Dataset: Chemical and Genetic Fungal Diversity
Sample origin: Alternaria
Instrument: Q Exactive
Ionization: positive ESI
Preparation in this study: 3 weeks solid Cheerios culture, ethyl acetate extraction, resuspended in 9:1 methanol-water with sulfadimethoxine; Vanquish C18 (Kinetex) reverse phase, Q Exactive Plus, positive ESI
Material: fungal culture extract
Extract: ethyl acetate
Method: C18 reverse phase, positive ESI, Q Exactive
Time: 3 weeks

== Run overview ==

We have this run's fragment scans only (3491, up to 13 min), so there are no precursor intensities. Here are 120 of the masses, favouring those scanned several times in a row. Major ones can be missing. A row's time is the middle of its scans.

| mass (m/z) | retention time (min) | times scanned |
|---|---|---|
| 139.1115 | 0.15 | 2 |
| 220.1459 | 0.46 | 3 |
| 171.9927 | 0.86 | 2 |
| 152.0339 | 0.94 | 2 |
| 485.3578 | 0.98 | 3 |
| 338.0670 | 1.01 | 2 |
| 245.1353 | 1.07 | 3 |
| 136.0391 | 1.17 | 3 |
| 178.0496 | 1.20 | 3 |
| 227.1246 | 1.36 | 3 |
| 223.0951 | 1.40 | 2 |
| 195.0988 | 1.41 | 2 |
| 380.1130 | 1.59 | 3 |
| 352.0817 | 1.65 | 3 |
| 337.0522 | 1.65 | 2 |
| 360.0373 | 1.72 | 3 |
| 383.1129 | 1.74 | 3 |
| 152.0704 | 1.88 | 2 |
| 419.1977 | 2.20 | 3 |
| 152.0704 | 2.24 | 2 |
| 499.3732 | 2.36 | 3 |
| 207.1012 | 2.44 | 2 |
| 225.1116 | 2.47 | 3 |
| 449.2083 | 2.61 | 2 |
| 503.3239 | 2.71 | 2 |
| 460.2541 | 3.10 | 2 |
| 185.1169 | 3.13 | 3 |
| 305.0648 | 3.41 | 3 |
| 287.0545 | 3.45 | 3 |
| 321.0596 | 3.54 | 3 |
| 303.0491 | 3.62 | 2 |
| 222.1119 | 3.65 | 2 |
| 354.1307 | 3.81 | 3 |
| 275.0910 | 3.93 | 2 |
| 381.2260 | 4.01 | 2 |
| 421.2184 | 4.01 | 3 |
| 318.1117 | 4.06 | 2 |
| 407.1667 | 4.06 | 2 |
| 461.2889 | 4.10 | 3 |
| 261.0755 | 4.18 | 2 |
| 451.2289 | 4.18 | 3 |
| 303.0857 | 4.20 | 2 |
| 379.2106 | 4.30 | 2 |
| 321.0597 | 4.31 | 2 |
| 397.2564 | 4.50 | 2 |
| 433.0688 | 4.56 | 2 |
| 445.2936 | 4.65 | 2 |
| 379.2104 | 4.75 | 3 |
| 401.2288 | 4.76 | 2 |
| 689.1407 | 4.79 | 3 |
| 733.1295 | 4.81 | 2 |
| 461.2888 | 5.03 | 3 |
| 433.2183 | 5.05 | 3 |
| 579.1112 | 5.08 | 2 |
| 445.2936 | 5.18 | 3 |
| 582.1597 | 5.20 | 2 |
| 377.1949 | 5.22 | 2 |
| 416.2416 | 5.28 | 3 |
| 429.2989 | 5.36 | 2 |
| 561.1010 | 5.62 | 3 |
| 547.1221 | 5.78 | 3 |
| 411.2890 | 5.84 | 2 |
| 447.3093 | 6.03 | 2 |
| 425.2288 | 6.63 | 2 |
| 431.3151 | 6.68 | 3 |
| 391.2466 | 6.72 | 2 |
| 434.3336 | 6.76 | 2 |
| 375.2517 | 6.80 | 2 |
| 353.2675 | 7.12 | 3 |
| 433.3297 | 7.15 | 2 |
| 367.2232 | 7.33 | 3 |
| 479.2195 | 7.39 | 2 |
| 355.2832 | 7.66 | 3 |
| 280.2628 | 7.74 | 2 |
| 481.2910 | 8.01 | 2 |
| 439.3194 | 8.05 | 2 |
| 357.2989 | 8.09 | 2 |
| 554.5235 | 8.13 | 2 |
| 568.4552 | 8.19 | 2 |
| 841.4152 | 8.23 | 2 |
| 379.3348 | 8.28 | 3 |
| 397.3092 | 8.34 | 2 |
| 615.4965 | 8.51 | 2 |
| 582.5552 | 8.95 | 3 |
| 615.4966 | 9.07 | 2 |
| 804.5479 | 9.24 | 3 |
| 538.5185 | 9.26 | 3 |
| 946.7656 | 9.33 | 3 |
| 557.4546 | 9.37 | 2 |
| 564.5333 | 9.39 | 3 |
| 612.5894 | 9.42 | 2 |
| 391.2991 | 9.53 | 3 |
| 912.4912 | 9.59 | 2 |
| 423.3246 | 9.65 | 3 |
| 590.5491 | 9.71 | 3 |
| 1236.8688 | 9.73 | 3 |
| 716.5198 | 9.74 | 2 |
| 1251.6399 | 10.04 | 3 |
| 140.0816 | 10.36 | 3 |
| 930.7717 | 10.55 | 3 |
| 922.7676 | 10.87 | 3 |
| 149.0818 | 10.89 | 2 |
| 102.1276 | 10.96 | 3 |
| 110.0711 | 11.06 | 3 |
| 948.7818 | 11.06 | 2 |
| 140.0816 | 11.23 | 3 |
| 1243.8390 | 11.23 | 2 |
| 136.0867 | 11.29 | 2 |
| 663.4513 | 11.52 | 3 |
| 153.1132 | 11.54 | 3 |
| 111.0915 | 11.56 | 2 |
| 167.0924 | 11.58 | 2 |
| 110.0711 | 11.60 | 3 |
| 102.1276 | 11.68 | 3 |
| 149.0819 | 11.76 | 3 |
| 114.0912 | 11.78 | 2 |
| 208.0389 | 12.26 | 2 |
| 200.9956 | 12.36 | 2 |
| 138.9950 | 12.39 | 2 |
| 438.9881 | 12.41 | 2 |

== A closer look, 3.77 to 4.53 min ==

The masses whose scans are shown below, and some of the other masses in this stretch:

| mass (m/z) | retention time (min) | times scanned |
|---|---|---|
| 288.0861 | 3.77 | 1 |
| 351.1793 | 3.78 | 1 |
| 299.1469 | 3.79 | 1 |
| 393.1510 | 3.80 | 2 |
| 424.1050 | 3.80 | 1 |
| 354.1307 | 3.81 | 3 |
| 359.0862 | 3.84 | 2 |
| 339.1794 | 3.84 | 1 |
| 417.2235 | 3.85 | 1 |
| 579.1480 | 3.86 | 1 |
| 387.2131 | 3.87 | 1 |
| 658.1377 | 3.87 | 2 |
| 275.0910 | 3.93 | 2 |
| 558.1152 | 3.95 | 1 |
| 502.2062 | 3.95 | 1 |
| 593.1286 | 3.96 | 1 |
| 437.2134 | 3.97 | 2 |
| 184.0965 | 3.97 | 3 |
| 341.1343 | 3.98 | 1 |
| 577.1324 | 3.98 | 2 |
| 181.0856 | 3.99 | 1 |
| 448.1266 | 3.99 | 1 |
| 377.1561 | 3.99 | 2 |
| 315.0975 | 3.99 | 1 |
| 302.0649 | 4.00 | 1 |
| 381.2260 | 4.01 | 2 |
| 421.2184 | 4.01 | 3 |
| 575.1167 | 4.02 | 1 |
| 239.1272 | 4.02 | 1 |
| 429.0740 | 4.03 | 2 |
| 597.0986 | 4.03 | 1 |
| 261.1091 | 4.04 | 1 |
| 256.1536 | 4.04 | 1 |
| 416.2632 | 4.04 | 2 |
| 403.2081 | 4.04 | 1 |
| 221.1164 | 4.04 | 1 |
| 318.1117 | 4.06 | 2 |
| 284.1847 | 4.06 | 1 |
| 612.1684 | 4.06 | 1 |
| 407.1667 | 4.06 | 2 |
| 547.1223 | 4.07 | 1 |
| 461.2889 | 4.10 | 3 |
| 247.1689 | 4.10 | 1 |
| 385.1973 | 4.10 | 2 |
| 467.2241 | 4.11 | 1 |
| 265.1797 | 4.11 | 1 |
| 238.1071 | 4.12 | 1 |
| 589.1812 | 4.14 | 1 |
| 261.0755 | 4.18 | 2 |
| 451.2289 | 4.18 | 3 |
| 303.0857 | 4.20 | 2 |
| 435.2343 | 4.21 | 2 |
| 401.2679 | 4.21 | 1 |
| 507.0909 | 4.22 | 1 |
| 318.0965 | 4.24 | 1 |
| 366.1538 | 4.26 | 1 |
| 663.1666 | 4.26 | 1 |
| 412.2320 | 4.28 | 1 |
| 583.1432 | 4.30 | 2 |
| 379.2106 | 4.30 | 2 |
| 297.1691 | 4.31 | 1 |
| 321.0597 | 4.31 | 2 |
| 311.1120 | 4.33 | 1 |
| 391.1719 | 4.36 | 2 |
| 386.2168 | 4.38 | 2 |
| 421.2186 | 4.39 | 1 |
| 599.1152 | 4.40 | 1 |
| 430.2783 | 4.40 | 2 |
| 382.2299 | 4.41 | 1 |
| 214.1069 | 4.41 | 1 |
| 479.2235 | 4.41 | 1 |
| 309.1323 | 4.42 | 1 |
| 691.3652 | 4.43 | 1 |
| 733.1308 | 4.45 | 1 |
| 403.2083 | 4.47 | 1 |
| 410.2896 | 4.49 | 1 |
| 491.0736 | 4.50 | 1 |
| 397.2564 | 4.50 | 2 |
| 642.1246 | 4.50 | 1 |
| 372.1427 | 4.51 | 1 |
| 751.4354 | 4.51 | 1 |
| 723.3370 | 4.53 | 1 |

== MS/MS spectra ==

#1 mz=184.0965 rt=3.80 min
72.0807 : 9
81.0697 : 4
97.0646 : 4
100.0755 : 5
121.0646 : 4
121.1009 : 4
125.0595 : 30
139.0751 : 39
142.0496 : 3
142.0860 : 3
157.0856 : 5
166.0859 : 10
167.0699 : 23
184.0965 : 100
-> C9H14NO3+; most likely C9H13NO3 as [M+H]+. No structure assigned.
Annotated peaks: 72.0807: C4H10N+; 81.0697: C6H9+; 97.0646: C6H9O+; 100.0755: C5H10NO+; 121.0646: C8H9O+; 125.0595: C7H9O2+; 139.0751: C8H11O2+; 142.0496: C6H8NO3+; 142.0860: C7H12NO2+; 157.0856: C8H13O3+; 166.0859: C9H12NO2+; 167.0699: C9H11O3+; 184.0965: C9H14NO3+ (precursor)
Chance of each structure for C9H13NO3 [M+H]+: 15% 3-Aipta, CC(=O)C1=C(O)C(C(C)C)NC1=O; 85% none of these

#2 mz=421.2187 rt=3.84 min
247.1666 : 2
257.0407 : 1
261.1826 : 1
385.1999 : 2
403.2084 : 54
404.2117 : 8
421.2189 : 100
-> C21H34NaO7+; most likely C21H34O7 as [M+Na]+. No structure assigned.
Annotated peaks: 247.1666: C14H24NaO2+; 403.2084: C21H32NaO6+; 421.2189: C21H34NaO7+ (precursor)

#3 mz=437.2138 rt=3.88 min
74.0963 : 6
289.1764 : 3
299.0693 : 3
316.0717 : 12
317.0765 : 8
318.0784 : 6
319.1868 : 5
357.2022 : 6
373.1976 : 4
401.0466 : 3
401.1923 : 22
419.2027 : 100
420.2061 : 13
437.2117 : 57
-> C21H34NaO8+; most likely C21H34O8 as [M+Na]+. No structure assigned.
Annotated peaks: 319.1868: C17H28NaO4+; 357.2022: C20H30NaO4+; 419.2027: C21H32NaO7+; 437.2117: C21H34NaO8+ (precursor)

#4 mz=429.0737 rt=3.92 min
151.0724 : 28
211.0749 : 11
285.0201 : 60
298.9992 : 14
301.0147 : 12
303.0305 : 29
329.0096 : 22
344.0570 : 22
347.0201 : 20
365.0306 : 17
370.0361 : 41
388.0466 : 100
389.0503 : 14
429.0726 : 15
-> Formula candidates: C22H14N4O4P+, score 0.09. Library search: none.

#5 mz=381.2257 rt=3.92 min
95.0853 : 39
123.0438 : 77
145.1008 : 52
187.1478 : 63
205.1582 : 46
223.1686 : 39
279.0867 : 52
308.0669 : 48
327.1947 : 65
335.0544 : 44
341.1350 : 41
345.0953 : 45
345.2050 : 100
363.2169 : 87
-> C21H33O6+; most likely C21H32O6 as [M+H]+. No structure assigned.
Annotated peaks: 95.0853: C7H11+; 123.0438: C7H7O2+; 145.1008: C11H13+; 187.1478: C14H19+; 205.1582: C14H21O+; 223.1686: C14H23O2+; 327.1947: C21H27O3+; 345.2050: C21H29O4+; 363.2169: C21H31O5+

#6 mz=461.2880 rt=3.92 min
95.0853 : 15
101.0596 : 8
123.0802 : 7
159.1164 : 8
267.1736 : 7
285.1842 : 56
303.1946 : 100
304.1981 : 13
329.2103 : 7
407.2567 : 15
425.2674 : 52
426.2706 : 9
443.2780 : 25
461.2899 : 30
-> Ion formula C27H41O6+; adduct and structure open.
Annotated peaks: 95.0853: C7H11+; 101.0596: C5H9O2+; 123.0802: C8H11O+; 159.1164: C12H15+; 267.1736: C19H23O+; 285.1842: C19H25O2+; 303.1946: C19H27O3+; 329.2103: C21H29O3+; 407.2567: C27H35O3+; 425.2674: C27H37O4+; 443.2780: C27H39O5+; 461.2899: C27H41O6+ (precursor)

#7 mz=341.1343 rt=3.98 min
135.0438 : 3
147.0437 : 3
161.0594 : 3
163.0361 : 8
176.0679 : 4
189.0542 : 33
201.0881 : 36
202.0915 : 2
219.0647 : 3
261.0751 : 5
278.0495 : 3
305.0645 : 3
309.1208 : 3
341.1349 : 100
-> Ion formula probably C18H22NaO5+. Another ion of the same compound would help confirm this.
Annotated peaks: 135.0438: C8H7O2+; 147.0437: C9H7O2+; 161.0594: C10H9O2+; 163.0361: C7H8NaO3+; 189.0542: C11H9O3+; 201.0881: C11H14NaO2+; 219.0647: C12H11O4+; 261.0751: C14H13O5+; 341.1349: C18H22NaO5+ (precursor)

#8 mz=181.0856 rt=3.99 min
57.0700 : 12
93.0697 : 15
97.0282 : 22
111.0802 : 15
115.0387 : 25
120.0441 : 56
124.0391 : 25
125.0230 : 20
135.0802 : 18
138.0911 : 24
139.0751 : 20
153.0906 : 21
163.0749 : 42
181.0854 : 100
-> C10H13O3+; most likely C10H12O3 as [M+H]+. No structure assigned.
Annotated peaks: 57.0700: C4H9+; 93.0697: C7H9+; 97.0282: C5H5O2+; 111.0802: C7H11O+; 115.0387: C5H7O3+; 125.0230: C6H5O3+; 135.0802: C9H11O+; 139.0751: C8H11O2+; 153.0906: C9H13O2+; 163.0749: C10H11O2+; 181.0854: C10H13O3+ (precursor)

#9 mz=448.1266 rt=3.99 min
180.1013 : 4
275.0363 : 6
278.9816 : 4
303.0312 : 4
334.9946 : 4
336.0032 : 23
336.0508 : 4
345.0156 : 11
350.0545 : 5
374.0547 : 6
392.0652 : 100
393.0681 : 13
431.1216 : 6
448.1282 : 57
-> Likely metal adduct ion.

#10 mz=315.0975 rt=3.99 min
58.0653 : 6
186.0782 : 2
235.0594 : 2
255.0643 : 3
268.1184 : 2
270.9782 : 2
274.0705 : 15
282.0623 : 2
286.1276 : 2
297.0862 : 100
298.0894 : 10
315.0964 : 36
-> Ion formula probably C16H15N2O5+.
Annotated peaks: 58.0653: C3H8N+; 274.0705: C14H12NO5+; 297.0862: C16H13N2O4+; 315.0964: C16H15N2O5+ (precursor)

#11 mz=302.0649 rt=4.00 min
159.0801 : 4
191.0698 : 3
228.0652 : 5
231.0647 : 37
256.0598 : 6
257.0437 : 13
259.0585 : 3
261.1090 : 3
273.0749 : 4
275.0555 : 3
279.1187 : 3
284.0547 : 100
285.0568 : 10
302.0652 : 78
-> C15H12NO6+; most likely C15H11NO6 as [M+H]+. No structure assigned.
Annotated peaks: 228.0652: C13H10NO3+; 231.0647: C13H11O4+; 256.0598: C14H10NO4+; 257.0437: C14H9O5+; 284.0547: C15H10NO5+; 302.0652: C15H12NO6+ (precursor)

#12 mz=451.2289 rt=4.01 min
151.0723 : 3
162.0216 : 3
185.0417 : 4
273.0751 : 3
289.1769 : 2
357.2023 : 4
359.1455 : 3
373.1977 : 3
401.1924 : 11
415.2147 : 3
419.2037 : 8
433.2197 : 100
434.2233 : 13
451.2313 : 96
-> C22H36NaO8+; most likely C22H36O8 as [M+Na]+. No structure assigned.
Annotated peaks: 419.2037: C21H32NaO7+; 433.2197: C22H34NaO7+; 451.2313: C22H36NaO8+ (precursor)

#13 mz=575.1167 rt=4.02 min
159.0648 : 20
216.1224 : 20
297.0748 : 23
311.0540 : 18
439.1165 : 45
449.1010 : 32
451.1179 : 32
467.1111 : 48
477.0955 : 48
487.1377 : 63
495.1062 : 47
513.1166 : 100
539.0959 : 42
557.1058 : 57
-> C30H23O12+; most likely C30H22O12 as [M+H]+. No structure assigned.
Annotated peaks: 159.0648: C7H11O4+; 297.0748: C17H13O5+; 311.0540: C17H11O6+; 439.1165: C27H19O6+; 449.1010: C28H17O6+; 451.1179: C28H19O6+; 467.1111: C28H19O7+; 477.0955: C29H17O7+; 487.1377: C28H23O8+; 495.1062: C29H19O8+; 513.1166: C29H21O9+; 539.0959: C30H19O10+; 557.1058: C30H21O11+

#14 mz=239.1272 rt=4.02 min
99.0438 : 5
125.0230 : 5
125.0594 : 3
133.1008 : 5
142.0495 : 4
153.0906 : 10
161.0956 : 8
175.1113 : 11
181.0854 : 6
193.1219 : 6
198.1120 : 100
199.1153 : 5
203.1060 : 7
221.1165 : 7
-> C13H19O4+; most likely C13H18O4 as [M+H]+. No structure assigned. Some main peaks are unassigned, so the spectrum may be mixed.

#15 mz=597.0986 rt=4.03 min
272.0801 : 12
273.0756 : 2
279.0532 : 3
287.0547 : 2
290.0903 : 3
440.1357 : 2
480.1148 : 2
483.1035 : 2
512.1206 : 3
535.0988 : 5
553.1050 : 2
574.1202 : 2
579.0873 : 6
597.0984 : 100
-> Appears at about the same time as scan 13, and together they fit one molecule, C30H22O12, as [M+H]+ there and [M+Na]+ here. That would make the ion C30H22NaO12+.
Annotated peaks: 272.0801: C17H13NaO2+•; 273.0756: C15H13O5+; 287.0547: C15H11O6+; 290.0903: C17H15NaO3+•; 483.1035: C26H20NaO8+; 535.0988: C29H20NaO9+; 579.0873: C30H20NaO11+; 597.0984: C30H22NaO12+ (precursor)

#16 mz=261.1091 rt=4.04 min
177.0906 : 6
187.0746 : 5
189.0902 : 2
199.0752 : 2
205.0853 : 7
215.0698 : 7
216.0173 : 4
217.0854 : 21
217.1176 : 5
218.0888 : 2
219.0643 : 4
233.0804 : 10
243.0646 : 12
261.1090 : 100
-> Appears at about the same time as scan 14, and together they fit one molecule, C13H18O4, as [M+H]+ there and [M+Na]+ here. So this ion is probably C13H18NaO4+.

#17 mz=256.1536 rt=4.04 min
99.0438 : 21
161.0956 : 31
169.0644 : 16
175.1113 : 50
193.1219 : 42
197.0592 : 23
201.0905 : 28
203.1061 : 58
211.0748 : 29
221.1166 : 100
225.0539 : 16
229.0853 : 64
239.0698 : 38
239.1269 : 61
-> Elutes with scan 14, and the two masses fit one molecule, C13H18O4, as [M+H]+ there and [M+NH4]+ here. So this ion is probably C13H22NO4+.
Annotated peaks: 99.0438: C5H7O2+; 161.0956: C11H13O+; 175.1113: C12H15O+; 193.1219: C12H17O2+; 203.1061: C13H15O2+; 221.1166: C13H17O3+; 239.1269: C13H19O4+
Chance of each structure for C13H18O4 [M+NH4]+: 5% CC12CCC(O)(CC=CC3CC(=O)OC3C1)O2; 5% CC12CCC(=O)C(CCC(=O)O)C1CCC2=O; 90% none of these

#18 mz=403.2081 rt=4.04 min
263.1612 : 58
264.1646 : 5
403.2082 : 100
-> Comes out with scan 5, and the two masses fit one molecule, C21H32O6, as [M+H]+ there and [M+Na]+ here. That would make the ion C21H32NaO6+.
Annotated peaks: 263.1612: C14H24NaO3+; 403.2082: C21H32NaO6+ (precursor)
Chance of each structure for C21H32O6 [M+Na]+: 14% Tricycloalterfurene C, CC(=CC1CC2(C)OC3=C(CC2O1)C(=O)CCC3O)CCC(O)C(C)(C)O; 13% Tricycloalterfurene D, CC(=CC1CC2(C)OC3=C(CC2O1)C(=O)C(O)CC3)CCC(O)C(C)(C)O; 6% CC1CC(=O)C2=C(O1)OC1(C)CCC3(O)C(C)(C)C(O)CC(O)C3(C)C1C2; 67% none of these

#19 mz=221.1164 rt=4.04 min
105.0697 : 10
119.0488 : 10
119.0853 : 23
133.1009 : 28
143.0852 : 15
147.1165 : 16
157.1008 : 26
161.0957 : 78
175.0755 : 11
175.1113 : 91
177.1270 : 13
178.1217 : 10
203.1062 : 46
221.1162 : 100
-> Elutes with scan 14, and together they fit one molecule, C13H18O4, as [M+H]+ there and [M+H-H2O]+ here. So this ion is probably C13H17O3+.
Annotated peaks: 105.0697: C8H9+; 119.0488: C8H7O+; 119.0853: C9H11+; 133.1009: C10H13+; 143.0852: C11H11+; 147.1165: C11H15+; 157.1008: C12H13+; 161.0957: C11H13O+; 175.0755: C11H11O2+; 175.1113: C12H15O+; 177.1270: C12H17O+; 203.1062: C13H15O2+; 221.1162: C13H17O3+ (precursor)

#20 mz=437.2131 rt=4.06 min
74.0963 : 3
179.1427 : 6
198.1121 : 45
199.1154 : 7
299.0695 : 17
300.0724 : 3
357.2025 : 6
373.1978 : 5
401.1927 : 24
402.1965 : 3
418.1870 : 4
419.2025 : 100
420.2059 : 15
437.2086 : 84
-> Neutral losses: H2O to 419.2025, 2 H2O to 401.1927. No formula scored well. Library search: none.

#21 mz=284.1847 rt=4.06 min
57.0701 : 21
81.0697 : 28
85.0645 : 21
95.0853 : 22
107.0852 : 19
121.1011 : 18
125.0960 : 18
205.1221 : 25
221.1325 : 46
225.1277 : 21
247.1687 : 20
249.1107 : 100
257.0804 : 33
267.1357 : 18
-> C15H26NO4+; most likely C15H22O4 as [M+NH4]+. No structure assigned.
Annotated peaks: 57.0701: C4H9+; 81.0697: C6H9+; 85.0645: C5H9O+; 95.0853: C7H11+; 107.0852: C8H11+; 125.0960: C8H13O+; 205.1221: C13H17O2+

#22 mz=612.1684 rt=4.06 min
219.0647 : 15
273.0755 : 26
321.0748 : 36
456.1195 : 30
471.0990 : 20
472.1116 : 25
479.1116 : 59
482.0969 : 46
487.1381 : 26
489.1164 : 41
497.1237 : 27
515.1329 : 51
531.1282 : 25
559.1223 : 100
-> Ion formula probably C30H30NO13+.
Annotated peaks: 219.0647: C12H11O4+; 273.0755: C15H13O5+; 321.0748: C19H13O5+; 456.1195: C27H20O7+•; 471.0990: C19H21NO13+•; 479.1116: C29H19O7+; 487.1381: C28H23O8+; 489.1164: C27H21O9+; 515.1329: C29H23O9+; 531.1282: C29H23O10+; 559.1223: C30H23O11+

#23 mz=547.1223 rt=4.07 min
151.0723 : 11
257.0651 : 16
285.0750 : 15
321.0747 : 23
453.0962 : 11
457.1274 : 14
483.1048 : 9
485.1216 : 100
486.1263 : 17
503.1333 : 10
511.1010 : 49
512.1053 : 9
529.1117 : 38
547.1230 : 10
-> C29H23O11+; most likely C29H22O11 as [M+H]+. No structure assigned.
Annotated peaks: 257.0651: C11H13O7+; 285.0750: C16H13O5+; 321.0747: C19H13O5+; 453.0962: C27H17O7+; 457.1274: C27H21O7+; 483.1048: C28H19O8+; 485.1216: C28H21O8+; 503.1333: C28H23O9+; 511.1010: C29H19O9+; 529.1117: C29H21O10+; 547.1230: C29H23O11+ (precursor)

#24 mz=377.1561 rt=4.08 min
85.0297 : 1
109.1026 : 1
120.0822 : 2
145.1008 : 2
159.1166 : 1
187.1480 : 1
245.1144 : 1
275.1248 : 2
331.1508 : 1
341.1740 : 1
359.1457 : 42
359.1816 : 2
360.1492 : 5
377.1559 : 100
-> C18H26NaO7+; most likely C18H26O7 as [M+Na]+. No structure assigned.
Annotated peaks: 145.1008: C11H13+; 275.1248: C14H20NaO4+; 359.1457: C18H24NaO6+; 377.1559: C18H26NaO7+ (precursor)

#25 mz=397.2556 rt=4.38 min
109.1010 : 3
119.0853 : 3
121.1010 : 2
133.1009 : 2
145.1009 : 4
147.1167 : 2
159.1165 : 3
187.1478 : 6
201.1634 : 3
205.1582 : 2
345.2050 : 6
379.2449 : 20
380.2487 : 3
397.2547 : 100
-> C20H38NaO6+; most likely C20H38O6 as [M+Na]+. No structure assigned. A better scan would help confirm this.
Annotated peaks: 109.1010: C8H13+; 119.0853: C9H11+; 133.1009: C10H13+; 145.1009: C11H13+; 147.1167: C11H15+; 159.1165: C12H15+; 187.1478: C14H19+; 201.1634: C15H21+; 205.1582: C14H21O+; 379.2449: C20H36NaO5+; 397.2547: C20H38NaO6+ (precursor)

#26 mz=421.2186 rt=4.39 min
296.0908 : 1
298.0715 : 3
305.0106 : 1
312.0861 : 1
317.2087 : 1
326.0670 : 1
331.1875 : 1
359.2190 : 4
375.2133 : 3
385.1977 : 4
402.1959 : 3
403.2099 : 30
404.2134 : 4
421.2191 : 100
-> Ion formula C21H34NaO7+; adduct and structure open. A better scan would help confirm this.

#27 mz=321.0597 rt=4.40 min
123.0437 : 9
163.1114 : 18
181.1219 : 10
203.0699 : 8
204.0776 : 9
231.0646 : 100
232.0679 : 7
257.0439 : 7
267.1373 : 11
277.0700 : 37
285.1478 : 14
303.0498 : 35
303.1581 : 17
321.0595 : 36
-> [M+H]+ of C15H12O8; a weak lead is alternarian acid, COc1cc(O)c(C(=O)O)c(-c2c(C)cc(C(=O)O)oc2=O)c1 or something close to it.
Annotated peaks: 123.0437: C7H7O2+; 203.0699: C12H11O3+; 231.0646: C13H11O4+; 257.0439: C14H9O5+; 277.0700: C14H13O6+; 303.0498: C15H11O7+; 321.0595: C15H13O8+ (precursor)
Chance of each structure for C15H12O8 [M+H]+: 10% alternarian acid, COc1cc(O)c(C(=O)O)c(-c2c(C)cc(C(=O)O)oc2=O)c1; 5% Alternatain B, COc1cc(O)c(C(=O)O)c(-c2cc(=O)oc(C(=O)O)c2C)c1; 85% none of these

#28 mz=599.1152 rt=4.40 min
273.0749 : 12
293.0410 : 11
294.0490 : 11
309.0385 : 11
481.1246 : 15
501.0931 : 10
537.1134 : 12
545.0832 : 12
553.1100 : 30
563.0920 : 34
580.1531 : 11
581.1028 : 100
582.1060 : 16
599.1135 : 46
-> C30H24NaO12+; most likely C30H24O12 as [M+Na]+. No structure assigned.
Annotated peaks: 273.0749: C15H13O5+; 293.0410: C15H10NaO5+; 294.0490: C15H11NaO5+•; 309.0385: C17H9O6+; 481.1246: C27H22NaO7+; 537.1134: C29H22NaO9+; 553.1100: C29H22NaO10+; 581.1028: C30H22NaO11+; 599.1135: C30H24NaO12+ (precursor)

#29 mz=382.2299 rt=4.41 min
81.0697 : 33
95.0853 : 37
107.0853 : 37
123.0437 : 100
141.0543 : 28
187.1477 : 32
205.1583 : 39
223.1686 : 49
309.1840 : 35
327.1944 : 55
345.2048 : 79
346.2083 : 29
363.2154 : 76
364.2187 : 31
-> Ion formula probably C21H33O6+. What was isolated is the M+1 isotope of that ion.

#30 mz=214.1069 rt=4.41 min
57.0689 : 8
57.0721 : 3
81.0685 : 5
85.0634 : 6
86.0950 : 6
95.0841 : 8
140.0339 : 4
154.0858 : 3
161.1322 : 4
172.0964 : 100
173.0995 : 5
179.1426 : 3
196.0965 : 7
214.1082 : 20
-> C10H16NO4+; most likely C10H15NO4 as [M+H]+. No structure assigned. A better scan would help confirm this.
Annotated peaks: 57.0689: C4H9+; 172.0964: C8H14NO3+; 196.0965: C10H14NO3+; 214.1082: C10H16NO4+ (precursor)

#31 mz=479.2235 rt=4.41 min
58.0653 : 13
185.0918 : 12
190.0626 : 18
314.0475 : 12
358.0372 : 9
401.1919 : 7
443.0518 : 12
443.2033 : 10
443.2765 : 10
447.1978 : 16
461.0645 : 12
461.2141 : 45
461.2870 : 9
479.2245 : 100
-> Ion formula C23H36NaO9+; adduct and structure open. A better scan would help confirm this.

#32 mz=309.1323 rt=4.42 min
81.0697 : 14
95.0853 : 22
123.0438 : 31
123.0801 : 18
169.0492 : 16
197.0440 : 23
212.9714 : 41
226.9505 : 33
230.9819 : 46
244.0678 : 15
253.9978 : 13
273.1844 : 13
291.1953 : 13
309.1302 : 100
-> Low-mass fragments fit 169.0492 C8H9O4+, 123.0801 C8H11O+, 123.0438 C7H7O2+, 95.0853 C7H11+, 81.0697 C6H9+. No formula scored well. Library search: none.

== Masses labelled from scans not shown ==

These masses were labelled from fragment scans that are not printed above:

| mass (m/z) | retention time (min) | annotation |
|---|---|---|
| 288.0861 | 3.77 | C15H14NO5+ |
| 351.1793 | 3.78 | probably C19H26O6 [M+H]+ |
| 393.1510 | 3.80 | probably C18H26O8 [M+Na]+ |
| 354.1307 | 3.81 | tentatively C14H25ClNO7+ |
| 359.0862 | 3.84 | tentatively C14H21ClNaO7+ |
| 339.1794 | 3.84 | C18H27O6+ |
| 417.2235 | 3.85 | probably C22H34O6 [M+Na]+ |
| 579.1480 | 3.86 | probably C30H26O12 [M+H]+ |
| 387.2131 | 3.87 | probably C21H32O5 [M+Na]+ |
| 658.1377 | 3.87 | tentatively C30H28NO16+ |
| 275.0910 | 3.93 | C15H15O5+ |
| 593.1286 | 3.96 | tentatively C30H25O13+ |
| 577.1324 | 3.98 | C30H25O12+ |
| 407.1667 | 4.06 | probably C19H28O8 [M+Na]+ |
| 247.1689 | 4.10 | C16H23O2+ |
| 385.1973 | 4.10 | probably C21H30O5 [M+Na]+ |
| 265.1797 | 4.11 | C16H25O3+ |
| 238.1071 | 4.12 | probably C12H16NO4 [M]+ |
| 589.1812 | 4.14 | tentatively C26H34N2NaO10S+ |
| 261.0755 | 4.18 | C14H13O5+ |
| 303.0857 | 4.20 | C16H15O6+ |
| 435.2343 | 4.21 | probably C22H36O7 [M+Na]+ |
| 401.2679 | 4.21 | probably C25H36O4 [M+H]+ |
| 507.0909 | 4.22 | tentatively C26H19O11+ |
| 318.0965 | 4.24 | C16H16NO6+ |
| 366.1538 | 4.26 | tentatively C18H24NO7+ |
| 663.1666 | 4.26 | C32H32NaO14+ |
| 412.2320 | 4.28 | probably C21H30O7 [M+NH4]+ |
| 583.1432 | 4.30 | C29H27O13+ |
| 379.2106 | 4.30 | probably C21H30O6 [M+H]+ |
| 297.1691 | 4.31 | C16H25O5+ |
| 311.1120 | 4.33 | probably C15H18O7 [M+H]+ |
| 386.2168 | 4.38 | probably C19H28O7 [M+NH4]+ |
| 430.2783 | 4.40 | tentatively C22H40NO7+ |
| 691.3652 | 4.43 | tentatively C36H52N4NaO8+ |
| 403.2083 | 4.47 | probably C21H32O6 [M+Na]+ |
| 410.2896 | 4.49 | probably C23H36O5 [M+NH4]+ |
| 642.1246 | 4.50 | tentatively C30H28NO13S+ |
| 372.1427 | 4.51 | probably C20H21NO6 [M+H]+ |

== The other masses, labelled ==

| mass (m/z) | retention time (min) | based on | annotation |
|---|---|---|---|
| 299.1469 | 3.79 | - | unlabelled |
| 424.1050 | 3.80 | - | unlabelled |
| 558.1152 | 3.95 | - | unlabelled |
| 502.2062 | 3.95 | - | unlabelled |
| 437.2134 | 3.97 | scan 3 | probably C21H34O8 [M+Na]+ |
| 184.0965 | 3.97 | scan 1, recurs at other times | probably C9H13NO3 [M+H]+ (perhaps background, or a peak's tail) |
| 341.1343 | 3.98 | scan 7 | tentatively C18H22NaO5+ |
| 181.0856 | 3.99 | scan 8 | probably C10H12O3 [M+H]+ |
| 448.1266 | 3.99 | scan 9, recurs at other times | probably a metal adduct ion (perhaps background, or a peak's tail) |
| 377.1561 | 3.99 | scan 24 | probably C18H26O7 [M+Na]+ |
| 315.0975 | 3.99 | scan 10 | tentatively C16H15N2O5+ |
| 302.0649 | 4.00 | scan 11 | probably C15H11NO6 [M+H]+ |
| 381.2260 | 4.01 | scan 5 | probably C21H32O6 [M+H]+ |
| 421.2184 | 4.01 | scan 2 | probably C21H34O7 [M+Na]+ |
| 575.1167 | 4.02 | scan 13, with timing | probably [M+H]+ of the molecule that gives 597.0986 (C30H22O12) |
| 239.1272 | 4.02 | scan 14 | probably C13H18O4 [M+H]+ (the spectrum may be mixed) |
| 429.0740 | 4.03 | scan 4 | unlabelled |
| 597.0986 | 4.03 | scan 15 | probably C30H22O12 [M+Na]+ |
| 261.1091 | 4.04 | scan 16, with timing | probably [M+Na]+ of the molecule that gives 239.1272 (C13H18O4) |
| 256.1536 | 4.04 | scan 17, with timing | probably [M+NH4]+ of the molecule that gives 239.1272 (C13H18O4) |
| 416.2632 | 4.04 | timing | probably [M+NH4]+ of the molecule that gives 421.2184 (C21H34O7) |
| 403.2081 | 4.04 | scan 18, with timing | probably [M+Na]+ of the molecule that gives 381.2260 (C21H32O6) |
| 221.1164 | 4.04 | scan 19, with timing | probably [M+H-H2O]+ of the molecule that gives 239.1272 (C13H18O4) |
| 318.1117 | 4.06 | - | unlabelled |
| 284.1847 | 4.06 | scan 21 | probably C15H22O4 [M+NH4]+ |
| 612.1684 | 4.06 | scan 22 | tentatively C30H30NO13+ |
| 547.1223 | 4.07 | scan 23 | probably C29H22O11 [M+H]+ |
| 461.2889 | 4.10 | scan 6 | C27H41O6+ |
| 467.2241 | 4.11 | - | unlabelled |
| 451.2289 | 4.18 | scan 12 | probably C22H36O8 [M+Na]+ |
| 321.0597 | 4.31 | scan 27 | tentatively alternarian acid or an isomer, C15H12O8 [M+H]+ |
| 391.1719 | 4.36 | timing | probably [M+Na]+ of the molecule that gives 386.2168 (C19H28O7) |
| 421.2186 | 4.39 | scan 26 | probably C21H34NaO7+ |
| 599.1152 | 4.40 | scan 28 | probably C30H24O12 [M+Na]+ |
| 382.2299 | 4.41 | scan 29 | perhaps an isotope peak of C21H33O6+ |
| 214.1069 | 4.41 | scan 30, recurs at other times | probably C10H15NO4 [M+H]+ (perhaps background, or a peak's tail) |
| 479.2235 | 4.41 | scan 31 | probably C23H36NaO9+ |
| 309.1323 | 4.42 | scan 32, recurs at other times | unlabelled (perhaps background, or a peak's tail) |
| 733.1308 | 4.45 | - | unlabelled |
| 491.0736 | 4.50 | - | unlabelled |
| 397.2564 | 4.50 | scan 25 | probably C20H38O6 [M+Na]+ |
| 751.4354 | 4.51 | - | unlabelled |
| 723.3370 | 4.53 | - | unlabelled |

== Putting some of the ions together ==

- At 4.01 min, 2 masses probably come from one molecule, C21H32O6: 381.2260 [M+H]+ and 403.2081 [M+Na]+.
- At 4.01 min, 2 masses probably come from one molecule, C21H34O7: 421.2184 [M+Na]+ and 416.2632 [M+NH4]+.
- At 4.02 min, 4 masses probably come from one molecule, C13H18O4: 239.1272 [M+H]+, 261.1091 [M+Na]+, 256.1536 [M+NH4]+ and 221.1164 [M+H-H2O]+.
- At 4.03 min, 2 masses probably come from one molecule, C30H22O12: 597.0986 [M+Na]+ and 575.1167 [M+H]+.
- At 4.38 min, 2 masses probably come from one molecule, C19H28O7: 386.2168 [M+NH4]+ and 391.1719 [M+Na]+.